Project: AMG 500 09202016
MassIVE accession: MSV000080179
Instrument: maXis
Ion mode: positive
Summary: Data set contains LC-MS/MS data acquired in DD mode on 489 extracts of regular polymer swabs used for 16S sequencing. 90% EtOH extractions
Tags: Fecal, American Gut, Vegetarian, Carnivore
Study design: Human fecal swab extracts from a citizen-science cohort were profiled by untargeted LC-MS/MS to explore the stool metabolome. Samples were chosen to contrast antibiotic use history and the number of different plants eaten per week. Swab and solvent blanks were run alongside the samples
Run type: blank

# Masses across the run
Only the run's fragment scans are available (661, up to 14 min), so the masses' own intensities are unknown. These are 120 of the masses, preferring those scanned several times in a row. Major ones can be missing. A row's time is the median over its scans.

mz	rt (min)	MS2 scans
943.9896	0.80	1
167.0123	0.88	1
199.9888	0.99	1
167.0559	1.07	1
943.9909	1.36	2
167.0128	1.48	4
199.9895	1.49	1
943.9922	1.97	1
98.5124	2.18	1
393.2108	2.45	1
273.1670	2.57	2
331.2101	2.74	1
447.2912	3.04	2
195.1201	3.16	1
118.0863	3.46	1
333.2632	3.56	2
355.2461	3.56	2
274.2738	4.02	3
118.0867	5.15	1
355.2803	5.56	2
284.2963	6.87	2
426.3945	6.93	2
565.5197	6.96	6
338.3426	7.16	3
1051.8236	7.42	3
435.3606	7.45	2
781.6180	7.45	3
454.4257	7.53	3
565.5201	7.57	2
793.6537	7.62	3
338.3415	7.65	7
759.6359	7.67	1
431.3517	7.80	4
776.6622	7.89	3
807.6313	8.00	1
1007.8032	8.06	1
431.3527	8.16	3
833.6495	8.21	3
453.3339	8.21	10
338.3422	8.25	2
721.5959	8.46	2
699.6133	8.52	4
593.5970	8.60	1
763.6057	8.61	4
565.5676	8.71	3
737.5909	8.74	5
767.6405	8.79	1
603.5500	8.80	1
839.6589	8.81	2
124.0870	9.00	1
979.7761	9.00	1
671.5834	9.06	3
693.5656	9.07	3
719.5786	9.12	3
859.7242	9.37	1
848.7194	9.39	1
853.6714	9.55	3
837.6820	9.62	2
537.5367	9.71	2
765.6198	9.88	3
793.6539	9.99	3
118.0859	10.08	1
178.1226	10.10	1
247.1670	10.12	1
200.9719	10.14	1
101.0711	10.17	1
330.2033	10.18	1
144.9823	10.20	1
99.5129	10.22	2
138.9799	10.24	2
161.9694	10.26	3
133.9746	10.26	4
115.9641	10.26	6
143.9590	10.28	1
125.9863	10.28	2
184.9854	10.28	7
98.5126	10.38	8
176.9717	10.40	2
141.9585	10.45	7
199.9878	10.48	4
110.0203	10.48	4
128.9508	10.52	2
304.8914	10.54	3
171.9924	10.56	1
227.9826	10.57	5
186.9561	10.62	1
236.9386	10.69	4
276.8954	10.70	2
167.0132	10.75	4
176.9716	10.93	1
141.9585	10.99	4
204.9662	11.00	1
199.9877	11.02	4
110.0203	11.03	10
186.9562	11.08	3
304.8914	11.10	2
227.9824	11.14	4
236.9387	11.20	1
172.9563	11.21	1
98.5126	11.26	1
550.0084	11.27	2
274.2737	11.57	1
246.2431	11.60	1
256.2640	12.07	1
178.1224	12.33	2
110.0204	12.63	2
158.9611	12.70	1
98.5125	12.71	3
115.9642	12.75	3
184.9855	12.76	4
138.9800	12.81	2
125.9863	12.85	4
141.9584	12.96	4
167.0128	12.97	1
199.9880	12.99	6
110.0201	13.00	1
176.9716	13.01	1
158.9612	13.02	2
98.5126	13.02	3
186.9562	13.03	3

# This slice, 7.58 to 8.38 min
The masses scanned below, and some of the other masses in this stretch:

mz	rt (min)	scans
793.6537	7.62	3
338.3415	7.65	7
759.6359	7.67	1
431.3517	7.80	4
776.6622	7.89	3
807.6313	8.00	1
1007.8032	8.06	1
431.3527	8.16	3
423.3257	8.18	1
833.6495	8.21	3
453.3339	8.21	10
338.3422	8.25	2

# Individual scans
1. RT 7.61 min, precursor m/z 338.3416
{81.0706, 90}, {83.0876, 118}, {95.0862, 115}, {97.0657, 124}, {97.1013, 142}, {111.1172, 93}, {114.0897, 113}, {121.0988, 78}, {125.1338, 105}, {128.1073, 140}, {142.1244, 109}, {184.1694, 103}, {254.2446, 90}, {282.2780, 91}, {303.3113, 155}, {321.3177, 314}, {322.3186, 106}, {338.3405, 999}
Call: The ion is C22H44NO+.

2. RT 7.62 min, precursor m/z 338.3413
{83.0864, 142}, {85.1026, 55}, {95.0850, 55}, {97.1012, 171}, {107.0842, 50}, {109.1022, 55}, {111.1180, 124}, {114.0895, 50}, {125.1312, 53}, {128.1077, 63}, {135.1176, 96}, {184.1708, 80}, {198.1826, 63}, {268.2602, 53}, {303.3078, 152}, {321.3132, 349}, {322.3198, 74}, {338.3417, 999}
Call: The ion is C22H44NO+. This scan alone may not settle the call.

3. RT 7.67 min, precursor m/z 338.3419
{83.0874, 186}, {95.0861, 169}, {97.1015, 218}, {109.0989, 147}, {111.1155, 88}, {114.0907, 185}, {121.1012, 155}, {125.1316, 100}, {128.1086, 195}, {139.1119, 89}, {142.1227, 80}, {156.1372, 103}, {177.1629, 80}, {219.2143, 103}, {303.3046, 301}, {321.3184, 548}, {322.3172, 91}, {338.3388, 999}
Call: The ion is C22H44NO+. Confidence 1.00.
Peak formulas, by exact mass: m/z 95.0861 C7H11+; m/z 97.1015 C7H13+; m/z 114.0907 C6H12NO+; m/z 121.1012 C9H13+; m/z 125.1316 C9H17+; m/z 139.1119 C9H15O+; m/z 142.1227 C8H16NO+; m/z 156.1372 C9H18NO+; m/z 177.1629 C13H21+; m/z 303.3046 C22H39+ (loss of H2O + NH3); m/z 338.3388 C22H44NO+ (precursor)

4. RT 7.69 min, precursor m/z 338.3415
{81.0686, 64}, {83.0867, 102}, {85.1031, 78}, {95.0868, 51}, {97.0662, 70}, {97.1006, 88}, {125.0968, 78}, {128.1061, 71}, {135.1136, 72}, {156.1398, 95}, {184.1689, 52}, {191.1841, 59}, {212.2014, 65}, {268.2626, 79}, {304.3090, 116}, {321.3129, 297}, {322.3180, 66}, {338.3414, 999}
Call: The ion is C22H44NO+. This scan alone may not settle the call.

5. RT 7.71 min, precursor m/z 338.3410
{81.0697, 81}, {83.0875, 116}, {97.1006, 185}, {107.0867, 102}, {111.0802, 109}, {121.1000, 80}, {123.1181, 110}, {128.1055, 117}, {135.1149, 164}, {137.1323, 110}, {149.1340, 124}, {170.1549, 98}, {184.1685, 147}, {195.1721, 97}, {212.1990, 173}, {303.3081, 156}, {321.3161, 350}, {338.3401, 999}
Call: The ion is C22H44NO+. This scan alone may not settle the call.

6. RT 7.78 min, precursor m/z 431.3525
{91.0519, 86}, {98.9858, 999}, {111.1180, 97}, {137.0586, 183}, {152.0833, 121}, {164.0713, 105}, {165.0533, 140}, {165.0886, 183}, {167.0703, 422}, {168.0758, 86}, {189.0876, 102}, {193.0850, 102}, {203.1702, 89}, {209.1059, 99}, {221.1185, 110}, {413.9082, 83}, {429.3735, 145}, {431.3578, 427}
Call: Ion formula probably C28H47O3+. Much of the strong signal is not assigned to this ion.

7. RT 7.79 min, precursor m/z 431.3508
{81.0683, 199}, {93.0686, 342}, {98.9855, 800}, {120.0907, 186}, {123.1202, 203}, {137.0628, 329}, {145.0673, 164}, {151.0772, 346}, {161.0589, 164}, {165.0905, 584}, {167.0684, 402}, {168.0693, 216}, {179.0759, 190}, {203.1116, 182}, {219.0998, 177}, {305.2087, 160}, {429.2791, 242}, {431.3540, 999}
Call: Ion formula probably C28H47O3+. Much of the strong signal is not assigned to this ion.

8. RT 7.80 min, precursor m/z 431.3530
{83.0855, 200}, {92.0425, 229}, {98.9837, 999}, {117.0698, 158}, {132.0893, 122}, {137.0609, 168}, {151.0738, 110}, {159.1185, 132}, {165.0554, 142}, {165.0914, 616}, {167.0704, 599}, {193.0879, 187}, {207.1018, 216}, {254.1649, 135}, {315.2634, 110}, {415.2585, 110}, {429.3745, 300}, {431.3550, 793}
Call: No formula scored well. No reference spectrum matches.

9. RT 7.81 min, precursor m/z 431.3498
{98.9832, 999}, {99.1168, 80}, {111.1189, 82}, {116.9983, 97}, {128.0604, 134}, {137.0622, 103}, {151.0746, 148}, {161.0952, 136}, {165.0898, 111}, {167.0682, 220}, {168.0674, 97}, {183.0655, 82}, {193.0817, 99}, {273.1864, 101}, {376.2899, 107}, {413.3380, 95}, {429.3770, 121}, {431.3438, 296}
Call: Ion formula probably C28H47O3+. This scan alone may not settle the call. Much of the strong signal is not assigned to this ion.

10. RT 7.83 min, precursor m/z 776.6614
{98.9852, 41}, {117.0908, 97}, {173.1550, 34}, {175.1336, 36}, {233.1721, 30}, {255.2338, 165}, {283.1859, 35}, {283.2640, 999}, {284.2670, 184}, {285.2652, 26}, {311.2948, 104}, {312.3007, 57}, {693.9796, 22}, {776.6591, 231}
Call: Ion formula probably C44H90NO9+. Confidence 0.66.
Peak formulas, by exact mass: m/z 117.0908 C6H13O2+; m/z 283.2640 C18H35O2+; m/z 311.2948 C20H39O2+; m/z 776.6591 C44H90NO9+ (precursor)

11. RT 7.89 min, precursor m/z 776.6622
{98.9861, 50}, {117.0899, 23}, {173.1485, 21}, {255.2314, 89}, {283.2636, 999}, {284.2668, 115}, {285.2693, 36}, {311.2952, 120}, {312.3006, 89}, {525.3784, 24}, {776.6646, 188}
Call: Ion formula probably C44H90NO9+. Confidence 0.66.
Peak formulas, by exact mass: m/z 255.2314 C16H31O2+; m/z 283.2636 C18H35O2+; m/z 311.2952 C20H39O2+; m/z 776.6646 C44H90NO9+ (precursor)

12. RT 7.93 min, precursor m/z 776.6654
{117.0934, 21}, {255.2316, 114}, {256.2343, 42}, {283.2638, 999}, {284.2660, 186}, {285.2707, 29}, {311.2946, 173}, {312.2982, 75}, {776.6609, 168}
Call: Ion formula probably C44H90NO9+. Confidence 0.66.
Peak formulas, by exact mass: m/z 255.2316 C16H31O2+; m/z 283.2638 C18H35O2+; m/z 311.2946 C20H39O2+; m/z 776.6609 C44H90NO9+ (precursor)

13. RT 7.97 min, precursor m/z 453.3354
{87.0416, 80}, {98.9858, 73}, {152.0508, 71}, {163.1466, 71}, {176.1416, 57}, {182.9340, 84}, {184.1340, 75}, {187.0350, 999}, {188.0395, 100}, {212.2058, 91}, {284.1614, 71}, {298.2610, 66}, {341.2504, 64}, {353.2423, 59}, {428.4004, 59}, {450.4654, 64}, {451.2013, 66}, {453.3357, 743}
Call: Likely siloxane background ion. This scan alone may not settle the call. Confidence 0.93.

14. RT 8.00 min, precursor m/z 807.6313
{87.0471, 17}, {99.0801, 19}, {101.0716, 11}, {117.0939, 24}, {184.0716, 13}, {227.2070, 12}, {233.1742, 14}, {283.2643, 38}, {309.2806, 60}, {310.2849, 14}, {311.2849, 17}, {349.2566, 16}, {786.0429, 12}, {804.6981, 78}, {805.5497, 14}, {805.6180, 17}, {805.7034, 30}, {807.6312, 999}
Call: No formula scored well. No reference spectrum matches.

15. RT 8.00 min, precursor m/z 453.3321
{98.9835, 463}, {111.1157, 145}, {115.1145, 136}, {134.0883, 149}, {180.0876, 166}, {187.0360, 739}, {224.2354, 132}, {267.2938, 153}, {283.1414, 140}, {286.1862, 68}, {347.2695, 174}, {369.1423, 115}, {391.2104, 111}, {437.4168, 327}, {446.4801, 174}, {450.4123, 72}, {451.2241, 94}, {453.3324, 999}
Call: Ion formula probably C28H46NaO3+. This ion alone may not settle the call.

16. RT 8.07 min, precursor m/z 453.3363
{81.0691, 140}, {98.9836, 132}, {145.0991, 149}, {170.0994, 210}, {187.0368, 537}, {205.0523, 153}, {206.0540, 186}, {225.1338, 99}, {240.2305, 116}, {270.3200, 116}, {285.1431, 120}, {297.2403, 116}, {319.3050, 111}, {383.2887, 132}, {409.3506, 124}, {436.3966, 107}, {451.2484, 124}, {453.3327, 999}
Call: Ion formula probably C30H45O3+. Much of the strong signal is not assigned to this ion.

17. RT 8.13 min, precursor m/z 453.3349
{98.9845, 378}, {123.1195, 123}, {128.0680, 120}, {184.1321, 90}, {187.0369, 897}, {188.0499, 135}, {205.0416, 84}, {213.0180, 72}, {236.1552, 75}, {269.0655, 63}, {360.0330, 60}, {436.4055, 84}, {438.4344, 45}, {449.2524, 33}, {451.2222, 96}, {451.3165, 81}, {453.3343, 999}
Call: Ion formula probably C30H45O3+. This scan alone may not settle the call. Much of the strong signal is not assigned to this ion.

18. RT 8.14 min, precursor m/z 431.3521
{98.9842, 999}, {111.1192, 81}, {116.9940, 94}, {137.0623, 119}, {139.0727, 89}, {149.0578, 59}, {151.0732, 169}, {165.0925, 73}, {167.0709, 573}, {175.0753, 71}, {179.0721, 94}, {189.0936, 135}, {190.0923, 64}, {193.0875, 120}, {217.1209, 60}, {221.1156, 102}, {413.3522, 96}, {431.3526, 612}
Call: Ion formula probably C28H47O3+. Much of the strong signal is not assigned to this ion.

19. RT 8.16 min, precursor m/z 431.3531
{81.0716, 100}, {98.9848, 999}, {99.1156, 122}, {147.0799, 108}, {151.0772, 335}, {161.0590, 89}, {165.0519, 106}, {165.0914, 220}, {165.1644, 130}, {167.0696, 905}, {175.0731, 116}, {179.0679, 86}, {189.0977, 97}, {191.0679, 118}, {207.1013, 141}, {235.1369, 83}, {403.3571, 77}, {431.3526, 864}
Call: Ion formula probably C28H47O3+. This scan alone may not settle the call.

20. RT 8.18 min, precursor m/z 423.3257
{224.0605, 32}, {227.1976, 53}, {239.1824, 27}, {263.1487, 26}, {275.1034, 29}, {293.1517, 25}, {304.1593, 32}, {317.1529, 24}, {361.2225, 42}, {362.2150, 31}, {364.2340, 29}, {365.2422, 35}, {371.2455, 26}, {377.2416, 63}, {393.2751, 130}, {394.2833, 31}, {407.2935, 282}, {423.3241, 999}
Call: The ion is C29H43O2+. This scan alone may not settle the call.

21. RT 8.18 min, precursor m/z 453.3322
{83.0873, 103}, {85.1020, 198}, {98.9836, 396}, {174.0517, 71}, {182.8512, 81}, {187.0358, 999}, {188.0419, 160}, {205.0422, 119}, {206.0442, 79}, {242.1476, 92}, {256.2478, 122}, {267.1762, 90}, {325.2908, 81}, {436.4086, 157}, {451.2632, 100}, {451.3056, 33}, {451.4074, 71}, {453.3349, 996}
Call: Ion formula probably C28H46NaO3+. This ion alone may not settle the call. Confidence 0.75.
Peak formulas, by exact mass: m/z 85.1020 C6H13+; m/z 187.0358 C9H8NaO3+; m/z 453.3349 C28H46NaO3+ (precursor)

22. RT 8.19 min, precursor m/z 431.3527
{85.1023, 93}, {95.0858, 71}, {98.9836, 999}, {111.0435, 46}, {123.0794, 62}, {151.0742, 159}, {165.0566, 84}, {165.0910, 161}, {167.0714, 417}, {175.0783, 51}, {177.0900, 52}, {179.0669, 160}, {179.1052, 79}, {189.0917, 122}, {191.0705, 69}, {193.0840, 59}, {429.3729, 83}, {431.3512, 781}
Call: Ion formula probably C28H47O3+. This scan alone may not settle the call.

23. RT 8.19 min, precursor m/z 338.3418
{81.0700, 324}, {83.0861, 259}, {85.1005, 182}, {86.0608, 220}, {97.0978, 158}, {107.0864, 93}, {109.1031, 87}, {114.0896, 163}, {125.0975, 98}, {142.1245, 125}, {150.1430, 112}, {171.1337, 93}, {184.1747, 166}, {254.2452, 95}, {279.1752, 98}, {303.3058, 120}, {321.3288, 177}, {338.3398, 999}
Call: C22H44NO+; most likely C22H43NO as [M+H]+. No structure assigned.

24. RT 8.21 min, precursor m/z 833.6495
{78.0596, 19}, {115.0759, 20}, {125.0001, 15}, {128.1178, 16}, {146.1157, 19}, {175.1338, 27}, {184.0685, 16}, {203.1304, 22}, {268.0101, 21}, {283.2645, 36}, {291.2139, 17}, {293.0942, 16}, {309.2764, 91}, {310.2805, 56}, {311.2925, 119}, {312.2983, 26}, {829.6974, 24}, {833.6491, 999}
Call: No formula scored well. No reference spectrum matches.

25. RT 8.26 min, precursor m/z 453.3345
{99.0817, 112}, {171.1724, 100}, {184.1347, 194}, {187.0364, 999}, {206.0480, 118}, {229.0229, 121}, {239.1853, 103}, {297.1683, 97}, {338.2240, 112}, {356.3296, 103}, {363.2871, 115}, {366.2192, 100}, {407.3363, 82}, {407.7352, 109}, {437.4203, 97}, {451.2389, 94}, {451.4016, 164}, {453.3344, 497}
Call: Ion formula probably C30H45O3+. This scan alone may not settle the call. Much of the strong signal is not assigned to this ion.

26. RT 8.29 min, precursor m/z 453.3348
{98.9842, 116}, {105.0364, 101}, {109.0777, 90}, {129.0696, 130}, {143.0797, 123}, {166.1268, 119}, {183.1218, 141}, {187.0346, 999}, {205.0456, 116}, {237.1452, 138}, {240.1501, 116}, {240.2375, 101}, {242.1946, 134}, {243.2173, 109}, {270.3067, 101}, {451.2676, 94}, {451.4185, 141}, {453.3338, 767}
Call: Ion formula probably C30H45O3+. This scan alone may not settle the call. Much of the strong signal is not assigned to this ion.

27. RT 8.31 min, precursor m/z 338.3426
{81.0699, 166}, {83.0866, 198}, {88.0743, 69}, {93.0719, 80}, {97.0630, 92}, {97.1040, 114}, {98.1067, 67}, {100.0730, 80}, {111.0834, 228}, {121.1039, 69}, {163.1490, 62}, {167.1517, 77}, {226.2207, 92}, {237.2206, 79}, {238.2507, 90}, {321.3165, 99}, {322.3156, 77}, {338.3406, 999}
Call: Ion formula probably C22H44NO+. This scan alone may not settle the call.

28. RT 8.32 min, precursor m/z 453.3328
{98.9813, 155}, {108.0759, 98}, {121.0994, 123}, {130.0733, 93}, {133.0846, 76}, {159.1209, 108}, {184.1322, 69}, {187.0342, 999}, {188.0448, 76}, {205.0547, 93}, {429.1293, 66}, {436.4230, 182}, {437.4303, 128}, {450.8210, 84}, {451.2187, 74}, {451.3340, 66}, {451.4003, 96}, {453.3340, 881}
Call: Ion formula probably C30H45O3+. This scan alone may not settle the call. Much of the strong signal is not assigned to this ion.

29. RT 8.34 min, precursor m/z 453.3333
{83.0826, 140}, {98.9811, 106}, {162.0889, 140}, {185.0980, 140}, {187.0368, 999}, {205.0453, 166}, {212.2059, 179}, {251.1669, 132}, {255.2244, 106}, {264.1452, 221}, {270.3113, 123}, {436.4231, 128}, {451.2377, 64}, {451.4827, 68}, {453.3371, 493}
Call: Ion formula probably C30H45O3+. This scan alone may not settle the call. Much of the strong signal is not assigned to this ion.

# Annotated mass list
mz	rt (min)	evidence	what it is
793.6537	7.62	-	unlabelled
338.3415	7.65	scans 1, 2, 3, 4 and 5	probably C22H44NO+
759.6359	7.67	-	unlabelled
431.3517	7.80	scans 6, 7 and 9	tentatively C28H47O3+ (the spectrum may be mixed)
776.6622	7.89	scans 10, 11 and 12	tentatively C44H90NO9+
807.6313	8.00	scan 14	unlabelled
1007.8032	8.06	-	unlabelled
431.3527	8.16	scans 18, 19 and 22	tentatively C28H47O3+ (the spectrum may be mixed)
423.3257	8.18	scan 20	probably C29H43O2+
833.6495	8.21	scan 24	unlabelled
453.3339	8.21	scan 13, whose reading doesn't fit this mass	unlabelled
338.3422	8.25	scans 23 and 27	probably C22H43NO [M+H]+